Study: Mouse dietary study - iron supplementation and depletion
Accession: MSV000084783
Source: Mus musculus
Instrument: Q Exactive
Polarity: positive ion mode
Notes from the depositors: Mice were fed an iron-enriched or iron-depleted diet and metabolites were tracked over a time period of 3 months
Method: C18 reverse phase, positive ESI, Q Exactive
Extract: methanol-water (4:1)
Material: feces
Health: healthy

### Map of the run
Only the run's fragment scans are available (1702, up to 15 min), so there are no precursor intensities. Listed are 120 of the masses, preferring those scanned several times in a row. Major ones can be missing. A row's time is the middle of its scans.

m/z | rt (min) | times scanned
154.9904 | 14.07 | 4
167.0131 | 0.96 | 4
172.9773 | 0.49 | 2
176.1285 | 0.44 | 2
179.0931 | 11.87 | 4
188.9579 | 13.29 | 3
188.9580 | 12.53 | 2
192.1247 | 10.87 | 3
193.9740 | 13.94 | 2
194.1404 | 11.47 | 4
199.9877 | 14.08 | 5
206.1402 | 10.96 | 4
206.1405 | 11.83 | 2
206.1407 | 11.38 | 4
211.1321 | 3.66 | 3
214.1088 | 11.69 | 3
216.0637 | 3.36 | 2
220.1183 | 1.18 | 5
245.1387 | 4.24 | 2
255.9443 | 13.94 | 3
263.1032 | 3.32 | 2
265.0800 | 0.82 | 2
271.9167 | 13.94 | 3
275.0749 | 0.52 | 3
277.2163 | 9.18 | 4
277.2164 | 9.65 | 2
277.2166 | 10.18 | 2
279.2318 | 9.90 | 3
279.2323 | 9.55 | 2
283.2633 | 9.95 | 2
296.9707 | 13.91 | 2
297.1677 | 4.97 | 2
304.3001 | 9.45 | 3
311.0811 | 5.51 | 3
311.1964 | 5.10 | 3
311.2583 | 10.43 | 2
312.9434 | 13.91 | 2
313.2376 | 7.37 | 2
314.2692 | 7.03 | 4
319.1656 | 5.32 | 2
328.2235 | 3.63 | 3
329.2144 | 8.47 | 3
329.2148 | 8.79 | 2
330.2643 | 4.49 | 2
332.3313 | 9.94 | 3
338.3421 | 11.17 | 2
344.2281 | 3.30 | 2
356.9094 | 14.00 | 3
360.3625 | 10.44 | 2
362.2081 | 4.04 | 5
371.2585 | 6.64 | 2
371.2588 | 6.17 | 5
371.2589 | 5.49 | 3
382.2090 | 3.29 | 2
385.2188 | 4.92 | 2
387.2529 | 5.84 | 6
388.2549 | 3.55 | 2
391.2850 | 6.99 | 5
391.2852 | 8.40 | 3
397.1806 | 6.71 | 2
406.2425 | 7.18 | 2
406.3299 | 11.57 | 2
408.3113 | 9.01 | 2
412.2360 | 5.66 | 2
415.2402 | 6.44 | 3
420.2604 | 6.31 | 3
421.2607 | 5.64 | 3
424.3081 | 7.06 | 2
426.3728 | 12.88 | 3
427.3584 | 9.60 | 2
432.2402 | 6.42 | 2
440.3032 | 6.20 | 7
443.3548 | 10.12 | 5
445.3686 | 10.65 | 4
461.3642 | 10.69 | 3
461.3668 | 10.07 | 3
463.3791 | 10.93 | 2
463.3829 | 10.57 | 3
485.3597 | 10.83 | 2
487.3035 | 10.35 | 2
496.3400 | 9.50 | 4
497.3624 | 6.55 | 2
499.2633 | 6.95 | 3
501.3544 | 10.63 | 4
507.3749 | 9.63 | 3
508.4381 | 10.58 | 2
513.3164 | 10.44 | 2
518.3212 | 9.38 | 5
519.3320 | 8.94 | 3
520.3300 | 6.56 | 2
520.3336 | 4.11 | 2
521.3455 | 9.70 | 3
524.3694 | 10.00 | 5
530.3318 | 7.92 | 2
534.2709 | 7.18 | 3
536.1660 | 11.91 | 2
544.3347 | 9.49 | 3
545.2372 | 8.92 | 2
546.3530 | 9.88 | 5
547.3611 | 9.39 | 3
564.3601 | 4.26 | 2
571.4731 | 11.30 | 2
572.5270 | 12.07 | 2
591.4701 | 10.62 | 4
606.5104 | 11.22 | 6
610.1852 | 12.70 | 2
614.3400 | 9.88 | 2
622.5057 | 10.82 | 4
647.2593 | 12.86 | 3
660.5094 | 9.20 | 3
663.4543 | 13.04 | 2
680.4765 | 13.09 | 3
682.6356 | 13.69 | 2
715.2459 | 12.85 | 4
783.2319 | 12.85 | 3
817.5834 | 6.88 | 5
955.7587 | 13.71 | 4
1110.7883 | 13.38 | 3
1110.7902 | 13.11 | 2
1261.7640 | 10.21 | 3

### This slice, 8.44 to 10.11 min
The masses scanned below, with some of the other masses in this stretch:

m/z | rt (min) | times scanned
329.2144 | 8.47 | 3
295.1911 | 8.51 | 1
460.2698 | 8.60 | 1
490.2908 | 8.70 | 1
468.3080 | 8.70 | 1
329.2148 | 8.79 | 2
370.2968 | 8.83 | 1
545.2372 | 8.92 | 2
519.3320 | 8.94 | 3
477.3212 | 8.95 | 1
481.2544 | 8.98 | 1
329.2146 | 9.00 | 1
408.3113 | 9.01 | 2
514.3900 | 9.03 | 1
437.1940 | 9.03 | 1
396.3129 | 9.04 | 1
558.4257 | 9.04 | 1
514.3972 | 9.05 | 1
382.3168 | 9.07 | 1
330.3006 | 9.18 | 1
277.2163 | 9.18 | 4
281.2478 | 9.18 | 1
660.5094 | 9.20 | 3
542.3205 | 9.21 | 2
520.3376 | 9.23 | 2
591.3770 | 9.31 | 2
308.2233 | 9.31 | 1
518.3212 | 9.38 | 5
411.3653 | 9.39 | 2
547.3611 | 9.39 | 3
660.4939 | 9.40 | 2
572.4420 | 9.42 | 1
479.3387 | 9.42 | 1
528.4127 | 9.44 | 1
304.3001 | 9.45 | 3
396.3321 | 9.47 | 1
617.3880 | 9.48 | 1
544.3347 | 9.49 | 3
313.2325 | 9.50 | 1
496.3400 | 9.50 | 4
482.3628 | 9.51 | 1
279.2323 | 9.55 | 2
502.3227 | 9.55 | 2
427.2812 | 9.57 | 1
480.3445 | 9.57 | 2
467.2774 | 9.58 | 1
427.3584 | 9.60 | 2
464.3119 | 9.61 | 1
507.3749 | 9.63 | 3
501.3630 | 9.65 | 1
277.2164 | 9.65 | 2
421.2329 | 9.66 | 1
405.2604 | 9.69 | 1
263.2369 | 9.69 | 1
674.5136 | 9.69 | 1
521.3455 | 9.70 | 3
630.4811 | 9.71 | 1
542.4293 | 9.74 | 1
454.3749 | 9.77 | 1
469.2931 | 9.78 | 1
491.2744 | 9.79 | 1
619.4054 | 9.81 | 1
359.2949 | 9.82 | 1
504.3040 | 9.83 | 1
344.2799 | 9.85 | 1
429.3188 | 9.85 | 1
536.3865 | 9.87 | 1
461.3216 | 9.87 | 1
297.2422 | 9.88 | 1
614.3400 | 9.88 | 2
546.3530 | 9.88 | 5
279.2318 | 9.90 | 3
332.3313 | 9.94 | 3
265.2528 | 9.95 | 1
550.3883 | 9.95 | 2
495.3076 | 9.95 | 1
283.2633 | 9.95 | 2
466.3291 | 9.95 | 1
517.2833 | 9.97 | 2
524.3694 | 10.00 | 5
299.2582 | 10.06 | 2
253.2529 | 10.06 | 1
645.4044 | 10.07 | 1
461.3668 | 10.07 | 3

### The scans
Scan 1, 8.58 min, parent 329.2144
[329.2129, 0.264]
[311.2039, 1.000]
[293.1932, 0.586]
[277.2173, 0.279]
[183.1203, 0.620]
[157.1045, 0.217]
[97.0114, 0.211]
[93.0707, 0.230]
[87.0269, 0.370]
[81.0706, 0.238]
The ion is C18H33O3S+. (p = 0.91).
Assigned peaks: m/z 329.2129 precursor | m/z 311.2039 C18H31O2S+ loss of H2O | m/z 293.1932 C18H29OS+ loss of 2 H2O | m/z 277.2173 C18H29O2+ | m/z 183.1203 C11H19S+ | m/z 157.1045 C9H17S+ | m/z 97.0114 C5H5S+ | m/z 93.0707 C7H9+ | m/z 87.0269 C4H7S+ | m/z 81.0706 C6H9+

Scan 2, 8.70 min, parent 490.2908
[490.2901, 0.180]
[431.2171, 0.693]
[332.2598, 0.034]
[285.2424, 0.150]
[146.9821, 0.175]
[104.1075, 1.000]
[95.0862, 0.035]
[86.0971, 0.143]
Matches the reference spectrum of LPC 14:0: C22H46NO7P, ion [M+Na]+. (lysophosphatidylcholine).
Assigned peaks: m/z 490.2901 precursor | m/z 431.2171 C19H37NaO7P+ loss of C3H9N | m/z 285.2424 C17H33O3+ | m/z 146.9821 C2H5NaO4P+ | m/z 104.1075 C5H14NO+ | m/z 86.0971 C5H12N+

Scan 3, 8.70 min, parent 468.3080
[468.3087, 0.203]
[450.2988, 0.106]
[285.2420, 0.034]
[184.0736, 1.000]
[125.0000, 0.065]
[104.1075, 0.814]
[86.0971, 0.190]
Appears at about the same time as scan 2, and the two masses fit one molecule, C22H46NO7P, as [M+Na]+ there and [M+H]+ here. [M+H]+ of LPC 14:0, C22H46NO7P (rule-based lipid annotation).
Assigned peaks: m/z 468.3087 precursor | m/z 450.2988 C22H45NO6P+ loss of H2O | m/z 184.0736 C5H15NO4P+ | m/z 125.0000 C2H6O4P+ | m/z 104.1075 C5H14NO+ | m/z 86.0971 C5H12N+

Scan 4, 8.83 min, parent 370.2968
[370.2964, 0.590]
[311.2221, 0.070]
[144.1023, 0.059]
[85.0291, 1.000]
acylcarnitine; CAR 14:1; C21H39NO4; [M+H]+. The chain is known only by its carbons and double bonds.
Assigned peaks: m/z 370.2964 precursor | m/z 311.2221 C18H31O4+ loss of C3H9N | m/z 144.1023 C7H14NO2+ | m/z 85.0291 C4H5O2+

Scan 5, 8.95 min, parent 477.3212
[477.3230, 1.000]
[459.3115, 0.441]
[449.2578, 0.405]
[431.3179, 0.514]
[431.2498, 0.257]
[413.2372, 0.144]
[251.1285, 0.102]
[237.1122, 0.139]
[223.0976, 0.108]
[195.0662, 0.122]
The ion is C28H45O6+. (p = 0.95).
Assigned peaks: m/z 477.3230 precursor | m/z 459.3115 C28H43O5+ loss of H2O | m/z 431.3179 C27H43O4+ loss of CH2O2 | m/z 251.1285 C14H19O4+ | m/z 237.1122 C13H17O4+ | m/z 223.0976 C12H15O4+ | m/z 195.0662 C10H11O4+

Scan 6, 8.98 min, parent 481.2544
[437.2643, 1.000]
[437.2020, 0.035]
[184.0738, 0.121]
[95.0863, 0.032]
Precursor loses CO2 to 437.2643. Formula candidates: C24H37N2O8+ 0.47. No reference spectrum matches.

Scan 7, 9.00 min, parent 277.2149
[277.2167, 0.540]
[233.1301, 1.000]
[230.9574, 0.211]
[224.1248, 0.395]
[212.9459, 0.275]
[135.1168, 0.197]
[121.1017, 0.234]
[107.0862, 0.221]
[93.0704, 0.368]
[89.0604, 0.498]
Low-mass fragments fit 135.1168 C10H15+, 121.1017 C9H13+, 107.0862 C8H11+, 93.0704 C7H9+, 89.0604 C4H9O2+. No formula scored well. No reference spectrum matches.

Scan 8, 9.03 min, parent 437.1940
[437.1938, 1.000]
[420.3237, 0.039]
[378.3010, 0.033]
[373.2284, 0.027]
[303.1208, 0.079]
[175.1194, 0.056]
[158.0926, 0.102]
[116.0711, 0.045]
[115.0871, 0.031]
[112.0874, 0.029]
Low-mass fragments fit 158.0926 C6H12N3O2+, 116.0711 C5H10NO2+, 115.0871 C5H11N2O+, 112.0874 C5H10N3+. Formula candidates: C22H25N6O4+ 0.11. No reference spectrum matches.

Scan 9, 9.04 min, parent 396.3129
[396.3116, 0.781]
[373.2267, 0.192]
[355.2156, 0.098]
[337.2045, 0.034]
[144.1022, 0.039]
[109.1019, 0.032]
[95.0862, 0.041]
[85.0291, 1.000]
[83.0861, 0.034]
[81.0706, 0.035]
The ion is C23H42NO4+. (p = 1.00). Likely class: Fatty Acyls.
Assigned peaks: m/z 396.3116 precursor | m/z 95.0862 C7H11+ | m/z 85.0291 C4H5O2+

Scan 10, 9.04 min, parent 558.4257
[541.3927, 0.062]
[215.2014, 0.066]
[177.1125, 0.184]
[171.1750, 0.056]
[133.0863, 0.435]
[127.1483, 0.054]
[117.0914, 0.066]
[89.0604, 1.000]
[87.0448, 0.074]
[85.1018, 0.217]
Likely formula C27H56O10 ([M+NH4]+, ion C27H60NO10+). (p = 0.96).
Possible structures for C27H56O10 [M+NH4]+ (probability): 48% CCCCCCCCCOCCOCCOCCOCCOCCOCCOCCOCCOCCO | 52% not listed
Assigned peaks: m/z 215.2014 C13H27O2+ | m/z 177.1125 C8H17O4+ | m/z 171.1750 C11H23O+ | m/z 133.0863 C6H13O3+ | m/z 127.1483 C9H19+ | m/z 117.0914 C6H13O2+ | m/z 89.0604 C4H9O2+ | m/z 87.0448 C4H7O2+ | m/z 85.1018 C6H13+

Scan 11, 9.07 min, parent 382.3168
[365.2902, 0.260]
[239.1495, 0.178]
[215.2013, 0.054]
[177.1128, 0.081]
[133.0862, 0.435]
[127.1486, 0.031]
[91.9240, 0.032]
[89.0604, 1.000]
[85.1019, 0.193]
Likely formula C19H40O6 ([M+NH4]+, ion C19H44NO6+). (p = 1.00). Likely class: Organooxygen compounds.
Assigned peaks: m/z 365.2902 C19H41O6+ loss of NH3 | m/z 239.1495 C10H23O6+ | m/z 177.1128 C8H17O4+ | m/z 133.0862 C6H13O3+ | m/z 89.0604 C4H9O2+ | m/z 85.1019 C6H13+

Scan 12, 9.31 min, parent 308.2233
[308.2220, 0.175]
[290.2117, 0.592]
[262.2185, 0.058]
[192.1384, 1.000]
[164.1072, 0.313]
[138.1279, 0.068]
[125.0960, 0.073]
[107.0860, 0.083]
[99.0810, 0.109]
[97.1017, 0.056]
The ion is C18H30NO3+. (p = 1.00).
Assigned peaks: m/z 308.2220 precursor | m/z 290.2117 C18H28NO2+ loss of H2O | m/z 262.2185 C17H28NO+ loss of CH2O2 | m/z 192.1384 C12H18NO+ | m/z 164.1072 C10H14NO+ | m/z 138.1279 C9H16N+ | m/z 125.0960 C8H13O+ | m/z 107.0860 C8H11+ | m/z 99.0810 C6H11O+ | m/z 97.1017 C7H13+

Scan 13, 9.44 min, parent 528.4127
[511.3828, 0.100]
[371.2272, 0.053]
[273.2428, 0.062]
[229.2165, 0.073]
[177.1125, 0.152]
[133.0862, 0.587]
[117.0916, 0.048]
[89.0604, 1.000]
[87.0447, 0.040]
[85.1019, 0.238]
Likely formula C26H54O9 ([M+NH4]+, ion C26H58NO9+). (p = 0.99). Likely class: Organooxygen compounds.
Possible structures for C26H54O9 [M+NH4]+ (probability): 46% CCCCCCCCCCOCCOCCOCCOCCOCCOCCOCCOCCO | 5% CC(C)CCCCCCCOCCOCCOCCOCCOCCOCCOCCOCCO | 49% not listed
Assigned peaks: m/z 273.2428 C16H33O3+ | m/z 229.2165 C14H29O2+ | m/z 177.1125 C8H17O4+ | m/z 133.0862 C6H13O3+ | m/z 117.0916 C6H13O2+ | m/z 89.0604 C4H9O2+ | m/z 85.1019 C6H13+

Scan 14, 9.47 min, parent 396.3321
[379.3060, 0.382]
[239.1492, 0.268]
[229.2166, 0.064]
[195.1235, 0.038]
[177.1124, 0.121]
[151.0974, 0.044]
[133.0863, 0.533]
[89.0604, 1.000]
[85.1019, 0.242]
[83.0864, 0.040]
[M+NH4]+ of C20H42O6; a weak lead is 2-[2-[2-[2-(2-decoxyethoxy)ethoxy]ethoxy]ethoxy]ethanol, CCCCCCCCCCOCCOCCOCCOCCOCCO or something close to it. (p = 0.51). Likely class: Organooxygen compounds.
Assigned peaks: m/z 379.3060 C20H43O6+ loss of NH3 | m/z 239.1492 C10H23O6+ | m/z 177.1124 C8H17O4+ | m/z 151.0974 C6H15O4+ | m/z 133.0863 C6H13O3+ | m/z 89.0604 C4H9O2+ | m/z 85.1019 C6H13+

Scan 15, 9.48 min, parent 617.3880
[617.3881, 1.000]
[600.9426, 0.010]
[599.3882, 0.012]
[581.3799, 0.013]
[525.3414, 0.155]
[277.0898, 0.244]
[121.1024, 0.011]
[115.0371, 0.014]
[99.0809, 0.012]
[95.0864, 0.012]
Ion formula probably C30H58NaO11+. (p = 0.58).
Assigned peaks: m/z 617.3881 precursor | m/z 525.3414 C27H50NaO8+ loss of C3H8O3 | m/z 277.0898 C9H18NaO8+ | m/z 121.1024 C9H13+ | m/z 115.0371 C3H8NaO3+ | m/z 99.0809 C6H11O+ | m/z 95.0864 C7H11+

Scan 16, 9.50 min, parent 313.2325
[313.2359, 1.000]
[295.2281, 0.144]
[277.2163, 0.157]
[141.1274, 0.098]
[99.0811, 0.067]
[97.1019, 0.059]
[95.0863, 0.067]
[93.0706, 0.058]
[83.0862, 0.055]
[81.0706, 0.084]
Low-mass fragments fit 99.0811 C6H11O+, 97.1019 C7H13+, 95.0863 C7H11+, 93.0706 C7H9+, 83.0862 C6H11+, 81.0706 C6H9+. No formula scored well. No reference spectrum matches.

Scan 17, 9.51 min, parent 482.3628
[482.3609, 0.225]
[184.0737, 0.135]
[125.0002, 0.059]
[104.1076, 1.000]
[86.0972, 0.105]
Likely the lipid LPC O-16:0 (C24H52NO6P, [M+H]+). (p = 0.84).
Assigned peaks: m/z 482.3609 precursor | m/z 184.0737 C5H15NO4P+ | m/z 125.0002 C2H6O4P+ | m/z 104.1076 C5H14NO+ | m/z 86.0972 C5H12N+

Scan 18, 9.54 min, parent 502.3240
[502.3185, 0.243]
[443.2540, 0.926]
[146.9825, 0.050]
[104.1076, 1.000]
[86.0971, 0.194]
Ion formula probably C23H44N5O7+. This spectrum alone may not be enough to confirm it. (p = 0.72).
Assigned peaks: m/z 104.1076 C5H14NO+ | m/z 86.0971 C5H12N+

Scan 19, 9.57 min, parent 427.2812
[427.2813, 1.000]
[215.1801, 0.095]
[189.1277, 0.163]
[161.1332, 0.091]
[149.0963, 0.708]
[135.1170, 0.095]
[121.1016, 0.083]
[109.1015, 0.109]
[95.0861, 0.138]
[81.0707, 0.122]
Likely formula C25H40O4 ([M+Na]+, ion C25H40NaO4+). (p = 0.77).
Assigned peaks: m/z 427.2813 precursor | m/z 215.1801 C16H23+ | m/z 189.1277 C13H17O+ | m/z 161.1332 C12H17+ | m/z 149.0963 C10H13O+ | m/z 135.1170 C10H15+ | m/z 121.1016 C9H13+ | m/z 109.1015 C8H13+ | m/z 95.0861 C7H11+ | m/z 81.0707 C6H9+

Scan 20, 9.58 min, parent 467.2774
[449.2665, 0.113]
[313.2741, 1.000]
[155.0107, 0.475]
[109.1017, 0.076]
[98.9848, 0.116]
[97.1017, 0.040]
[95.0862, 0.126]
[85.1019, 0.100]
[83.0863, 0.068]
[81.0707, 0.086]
Ion formula probably C22H44O8P+. (p = 0.68).
Assigned peaks: m/z 449.2665 C22H42O7P+ loss of H2O | m/z 313.2741 C19H37O3+ | m/z 155.0107 C3H8O5P+ | m/z 109.1017 C8H13+ | m/z 98.9848 H4O4P+ | m/z 95.0862 C7H11+ | m/z 85.1019 C6H13+ | m/z 83.0863 C6H11+ | m/z 81.0707 C6H9+

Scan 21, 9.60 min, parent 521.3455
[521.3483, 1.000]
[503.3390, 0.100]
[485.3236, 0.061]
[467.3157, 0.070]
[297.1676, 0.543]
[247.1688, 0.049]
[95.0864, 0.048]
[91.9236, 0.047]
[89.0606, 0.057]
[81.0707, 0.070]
Likely formula C28H50O7 ([M+Na]+, ion C28H50NaO7+). (p = 0.81).
Assigned peaks: m/z 521.3483 precursor | m/z 297.1676 C14H26NaO5+ | m/z 247.1688 C14H24NaO2+ | m/z 95.0864 C7H11+ | m/z 81.0707 C6H9+

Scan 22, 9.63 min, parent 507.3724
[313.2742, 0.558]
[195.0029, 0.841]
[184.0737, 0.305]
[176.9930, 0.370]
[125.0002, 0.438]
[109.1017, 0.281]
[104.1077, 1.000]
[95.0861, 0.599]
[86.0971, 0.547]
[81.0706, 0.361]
Low-mass fragments fit 109.1017 C8H13+, 104.1077 C5H14NO+, 95.0861 C7H11+, 86.0971 C5H12N+, 81.0706 C6H9+. No formula scored well. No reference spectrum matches.

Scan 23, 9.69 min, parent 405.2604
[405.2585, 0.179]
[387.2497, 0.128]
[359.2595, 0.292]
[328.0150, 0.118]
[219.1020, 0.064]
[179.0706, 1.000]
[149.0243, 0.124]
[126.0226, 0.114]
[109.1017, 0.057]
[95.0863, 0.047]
Precursor loses H2O to 387.2497. Low-mass fragments fit 109.1017 C8H13+. No formula scored well. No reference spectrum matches.

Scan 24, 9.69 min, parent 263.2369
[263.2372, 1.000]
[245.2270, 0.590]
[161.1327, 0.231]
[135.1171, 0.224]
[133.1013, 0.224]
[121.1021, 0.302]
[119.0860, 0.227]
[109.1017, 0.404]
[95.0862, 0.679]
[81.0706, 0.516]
The ion is C18H31O+. (p = 1.00). Likely class: Fatty Acyls.
Assigned peaks: m/z 263.2372 precursor | m/z 245.2270 C18H29+ loss of H2O | m/z 161.1327 C12H17+ | m/z 135.1171 C10H15+ | m/z 133.1013 C10H13+ | m/z 121.1021 C9H13+ | m/z 119.0860 C9H11+ | m/z 109.1017 C8H13+ | m/z 95.0862 C7H11+ | m/z 81.0706 C6H9+

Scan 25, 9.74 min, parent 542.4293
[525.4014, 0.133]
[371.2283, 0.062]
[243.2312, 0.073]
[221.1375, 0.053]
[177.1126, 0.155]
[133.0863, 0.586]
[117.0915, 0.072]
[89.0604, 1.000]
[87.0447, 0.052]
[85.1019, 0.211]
[M+NH4]+ of C27H56O9; a weak lead is CCCCCCCCCCCOCCOCCOCCOCCOCCOCCOCCOCCO or something close to it. (p = 0.57). Likely class: Organooxygen compounds.
Assigned peaks: m/z 525.4014 C27H57O9+ loss of NH3 | m/z 371.2283 C16H35O9+ | m/z 177.1126 C8H17O4+ | m/z 133.0863 C6H13O3+ | m/z 117.0915 C6H13O2+ | m/z 89.0604 C4H9O2+ | m/z 87.0447 C4H7O2+ | m/z 85.1019 C6H13+

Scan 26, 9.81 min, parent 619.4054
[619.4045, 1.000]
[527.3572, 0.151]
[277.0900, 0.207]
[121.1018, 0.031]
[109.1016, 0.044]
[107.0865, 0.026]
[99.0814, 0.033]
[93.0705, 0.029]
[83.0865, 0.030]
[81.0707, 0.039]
Low-mass fragments fit 121.1018 C9H13+, 109.1016 C8H13+, 107.0865 C8H11+, 99.0814 C6H11O+, 93.0705 C7H9+, 83.0865 C6H11+, 81.0707 C6H9+. No formula scored well. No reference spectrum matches.

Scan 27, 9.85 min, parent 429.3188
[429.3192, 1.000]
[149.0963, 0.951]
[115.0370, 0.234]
Likely formula C22H46O6 ([M+Na]+, ion C22H46NaO6+). (p = 0.74).
Assigned peaks: m/z 429.3192 precursor | m/z 149.0963 C10H13O+ | m/z 115.0370 C3H8NaO3+

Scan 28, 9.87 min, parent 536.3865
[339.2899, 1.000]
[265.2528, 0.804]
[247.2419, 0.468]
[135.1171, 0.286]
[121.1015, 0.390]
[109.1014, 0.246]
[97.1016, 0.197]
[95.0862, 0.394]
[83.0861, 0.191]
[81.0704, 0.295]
Ion formula probably C31H55NO4P+. A better scan would help confirm this. (p = 0.76).
Assigned peaks: m/z 265.2528 C18H33O+ | m/z 247.2419 C18H31+ | m/z 135.1171 C10H15+ | m/z 121.1015 C9H13+ | m/z 109.1014 C8H13+ | m/z 97.1016 C7H13+ | m/z 95.0862 C7H11+ | m/z 83.0861 C6H11+ | m/z 81.0704 C6H9+

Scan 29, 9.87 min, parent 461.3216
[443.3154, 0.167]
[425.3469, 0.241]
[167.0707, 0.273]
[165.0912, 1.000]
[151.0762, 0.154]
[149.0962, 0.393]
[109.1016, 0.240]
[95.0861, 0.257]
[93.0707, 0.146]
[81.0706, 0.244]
Precursor loses HCl to 425.3469. Low-mass fragments fit 109.1016 C8H13+, 95.0861 C7H11+, 93.0707 C7H9+, 81.0706 C6H9+. Formula candidates: C23H45N2O7+ 0.18. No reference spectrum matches.

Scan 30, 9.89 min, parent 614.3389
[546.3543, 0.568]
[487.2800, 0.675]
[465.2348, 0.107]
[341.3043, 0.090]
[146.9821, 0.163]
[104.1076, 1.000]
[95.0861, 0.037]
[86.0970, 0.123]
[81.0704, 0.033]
Low-mass fragments fit 104.1076 C5H14NO+, 86.0970 C5H12N+. No formula scored well. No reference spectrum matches.

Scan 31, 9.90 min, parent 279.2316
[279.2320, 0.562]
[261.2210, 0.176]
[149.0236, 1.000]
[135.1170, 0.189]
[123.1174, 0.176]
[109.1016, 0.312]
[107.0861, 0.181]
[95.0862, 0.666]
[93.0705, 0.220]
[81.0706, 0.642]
The ion is C18H31O2+. (p = 1.00). Likely class: Fatty Acyls. Possibly formed in the source.
Assigned peaks: m/z 279.2320 precursor | m/z 135.1170 C10H15+ | m/z 123.1174 C9H15+ | m/z 109.1016 C8H13+ | m/z 107.0861 C8H11+ | m/z 95.0862 C7H11+ | m/z 93.0705 C7H9+ | m/z 81.0706 C6H9+

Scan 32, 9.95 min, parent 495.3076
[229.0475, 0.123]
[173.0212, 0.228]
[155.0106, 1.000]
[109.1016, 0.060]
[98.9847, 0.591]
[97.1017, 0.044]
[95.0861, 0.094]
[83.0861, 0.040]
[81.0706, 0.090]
Likely formula C24H47O8P ([M+H]+, ion C24H48O8P+). (p = 0.99). Likely class: Glycerophospholipids.
Assigned peaks: m/z 229.0475 C6H14O7P+ | m/z 173.0212 C3H10O6P+ | m/z 155.0106 C3H8O5P+ | m/z 109.1016 C8H13+ | m/z 98.9847 H4O4P+ | m/z 97.1017 C7H13+ | m/z 95.0861 C7H11+ | m/z 83.0861 C6H11+ | m/z 81.0706 C6H9+

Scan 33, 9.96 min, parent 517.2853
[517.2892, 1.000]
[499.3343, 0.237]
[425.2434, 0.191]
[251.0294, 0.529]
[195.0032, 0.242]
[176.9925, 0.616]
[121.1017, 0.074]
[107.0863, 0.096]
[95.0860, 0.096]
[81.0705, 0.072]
Low-mass fragments fit 121.1017 C9H13+, 107.0863 C8H11+, 95.0860 C7H11+, 81.0705 C6H9+. No formula scored well. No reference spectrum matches.

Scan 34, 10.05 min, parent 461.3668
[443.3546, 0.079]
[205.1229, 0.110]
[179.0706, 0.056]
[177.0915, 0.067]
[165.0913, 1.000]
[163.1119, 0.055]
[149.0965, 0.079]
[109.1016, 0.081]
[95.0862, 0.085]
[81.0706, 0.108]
Level 4: C26H52O4S | [M+H]+.
Assigned peaks: m/z 165.0913 C10H13O2+ | m/z 163.1119 C11H15O+ | m/z 149.0965 C10H13O+ | m/z 109.1016 C8H13+ | m/z 95.0862 C7H11+ | m/z 81.0706 C6H9+

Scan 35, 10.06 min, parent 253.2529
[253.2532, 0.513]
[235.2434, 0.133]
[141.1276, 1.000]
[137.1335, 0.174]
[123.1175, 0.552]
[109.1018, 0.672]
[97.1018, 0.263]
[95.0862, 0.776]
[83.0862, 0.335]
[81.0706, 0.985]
The ion is C17H33O+. (p = 1.00).
Assigned peaks: m/z 253.2532 precursor | m/z 235.2434 C17H31+ loss of H2O | m/z 141.1276 C9H17O+ | m/z 137.1335 C10H17+ | m/z 123.1175 C9H15+ | m/z 109.1018 C8H13+ | m/z 97.1018 C7H13+ | m/z 95.0862 C7H11+ | m/z 83.0862 C6H11+ | m/z 81.0706 C6H9+

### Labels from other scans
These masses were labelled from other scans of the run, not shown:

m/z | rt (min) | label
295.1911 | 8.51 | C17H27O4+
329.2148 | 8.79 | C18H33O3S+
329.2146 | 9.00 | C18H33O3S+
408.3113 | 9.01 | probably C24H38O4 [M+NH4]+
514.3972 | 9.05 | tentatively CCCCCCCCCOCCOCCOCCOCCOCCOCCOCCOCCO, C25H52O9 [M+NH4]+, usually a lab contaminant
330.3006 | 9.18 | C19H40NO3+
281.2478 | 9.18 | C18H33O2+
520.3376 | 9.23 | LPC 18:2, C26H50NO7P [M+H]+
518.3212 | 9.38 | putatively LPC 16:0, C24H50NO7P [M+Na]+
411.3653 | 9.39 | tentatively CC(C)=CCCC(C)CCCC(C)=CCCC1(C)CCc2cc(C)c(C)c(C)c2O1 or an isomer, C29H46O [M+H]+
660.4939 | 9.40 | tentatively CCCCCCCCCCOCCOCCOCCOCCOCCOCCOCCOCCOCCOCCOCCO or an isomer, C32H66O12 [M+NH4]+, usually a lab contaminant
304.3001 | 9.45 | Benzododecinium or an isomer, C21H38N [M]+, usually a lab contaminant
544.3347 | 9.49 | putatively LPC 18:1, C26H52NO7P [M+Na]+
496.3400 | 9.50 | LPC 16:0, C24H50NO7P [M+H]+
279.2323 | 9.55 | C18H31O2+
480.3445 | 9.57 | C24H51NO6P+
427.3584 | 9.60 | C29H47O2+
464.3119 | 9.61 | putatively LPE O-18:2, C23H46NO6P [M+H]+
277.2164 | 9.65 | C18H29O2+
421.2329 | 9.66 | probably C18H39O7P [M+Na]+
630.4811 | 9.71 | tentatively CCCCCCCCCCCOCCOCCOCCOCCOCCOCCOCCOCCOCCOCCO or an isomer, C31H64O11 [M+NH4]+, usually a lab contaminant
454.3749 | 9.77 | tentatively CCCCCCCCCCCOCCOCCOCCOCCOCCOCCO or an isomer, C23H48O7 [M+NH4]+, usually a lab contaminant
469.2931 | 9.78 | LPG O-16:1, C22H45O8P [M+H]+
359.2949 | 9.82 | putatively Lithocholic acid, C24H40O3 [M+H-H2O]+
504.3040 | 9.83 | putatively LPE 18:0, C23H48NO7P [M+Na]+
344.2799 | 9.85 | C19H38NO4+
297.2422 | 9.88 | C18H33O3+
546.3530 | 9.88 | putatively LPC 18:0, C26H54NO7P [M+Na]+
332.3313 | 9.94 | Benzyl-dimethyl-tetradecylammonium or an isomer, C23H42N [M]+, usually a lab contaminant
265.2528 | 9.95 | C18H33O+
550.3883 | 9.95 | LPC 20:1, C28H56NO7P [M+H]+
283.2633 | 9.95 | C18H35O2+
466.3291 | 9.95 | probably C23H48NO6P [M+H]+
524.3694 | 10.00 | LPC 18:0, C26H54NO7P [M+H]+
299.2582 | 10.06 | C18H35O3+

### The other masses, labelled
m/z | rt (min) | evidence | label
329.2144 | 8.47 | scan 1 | C18H33O3S+
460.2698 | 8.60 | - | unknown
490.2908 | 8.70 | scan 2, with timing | probably [M+Na]+ of the molecule that gives 468.3080 (LPC 14:0)
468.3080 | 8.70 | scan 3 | LPC 14:0, C22H46NO7P [M+H]+
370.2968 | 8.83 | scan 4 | CAR 14:1, C21H39NO4 [M+H]+
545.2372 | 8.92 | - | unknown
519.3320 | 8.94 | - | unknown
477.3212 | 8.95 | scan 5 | C28H45O6+
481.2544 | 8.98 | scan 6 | unknown
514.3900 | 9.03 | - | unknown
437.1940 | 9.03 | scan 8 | unknown
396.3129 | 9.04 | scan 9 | C23H42NO4+
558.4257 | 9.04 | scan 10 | probably C27H56O10 [M+NH4]+
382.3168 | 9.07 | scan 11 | probably C19H40O6 [M+NH4]+
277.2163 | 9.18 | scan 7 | unknown
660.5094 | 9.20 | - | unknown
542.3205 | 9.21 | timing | probably [M+Na]+ of the molecule that gives 520.3376 (LPC 18:2)
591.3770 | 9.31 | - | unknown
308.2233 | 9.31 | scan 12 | C18H30NO3+
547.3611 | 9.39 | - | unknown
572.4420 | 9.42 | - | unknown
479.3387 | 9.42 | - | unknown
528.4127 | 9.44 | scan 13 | probably C26H54O9 [M+NH4]+, in a PEG-type series, so probably a contaminant
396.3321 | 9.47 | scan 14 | tentatively 2-[2-[2-[2-(2-decoxyethoxy)ethoxy]ethoxy]ethoxy]ethanol or an isomer, C20H42O6 [M+NH4]+, usually a lab contaminant
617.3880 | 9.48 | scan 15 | tentatively C30H58NaO11+
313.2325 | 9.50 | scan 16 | unknown
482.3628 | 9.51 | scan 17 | likely LPC O-16:0, C24H52NO6P [M+H]+
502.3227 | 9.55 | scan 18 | tentatively C23H44N5O7+
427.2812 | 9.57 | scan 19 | probably C25H40O4 [M+Na]+
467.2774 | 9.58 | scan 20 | tentatively C22H44O8P+
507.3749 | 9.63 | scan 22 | unknown
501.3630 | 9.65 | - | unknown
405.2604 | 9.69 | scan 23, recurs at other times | unknown (perhaps background, or a peak's tail)
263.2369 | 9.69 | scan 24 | C18H31O+
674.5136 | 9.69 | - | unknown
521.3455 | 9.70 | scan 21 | probably C28H50O7 [M+Na]+
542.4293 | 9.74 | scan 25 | tentatively CCCCCCCCCCCOCCOCCOCCOCCOCCOCCOCCOCCO or an isomer, C27H56O9 [M+NH4]+, usually a lab contaminant
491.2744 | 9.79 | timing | probably [M+Na]+ of the molecule that gives 469.2931 (LPG O-16:1)
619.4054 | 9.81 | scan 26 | unknown
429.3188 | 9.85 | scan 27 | probably C22H46O6 [M+Na]+
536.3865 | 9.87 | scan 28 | tentatively C31H55NO4P+
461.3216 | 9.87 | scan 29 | unknown
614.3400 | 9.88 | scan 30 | unknown
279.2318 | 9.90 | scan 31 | C18H31O2+
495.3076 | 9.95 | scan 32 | probably C24H47O8P [M+H]+
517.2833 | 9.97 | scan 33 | unknown
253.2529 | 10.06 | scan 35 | C17H33O+
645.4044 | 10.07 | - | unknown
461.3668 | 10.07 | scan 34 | probably C26H52O4S [M+H]+

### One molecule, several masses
- At 8.70 min, 2 masses probably come from one molecule, LPC 14:0 (C22H46NO7P): 468.3080 [M+H]+ and 490.2908 [M+Na]+.
- At 9.23 min, 2 masses probably come from one molecule, LPC 18:2 (C26H50NO7P): 520.3376 [M+H]+ and 542.3205 [M+Na]+.
- At 9.78 min, 2 masses probably come from one molecule, LPG O-16:1 (C22H45O8P): 469.2931 [M+H]+ and 491.2744 [M+Na]+.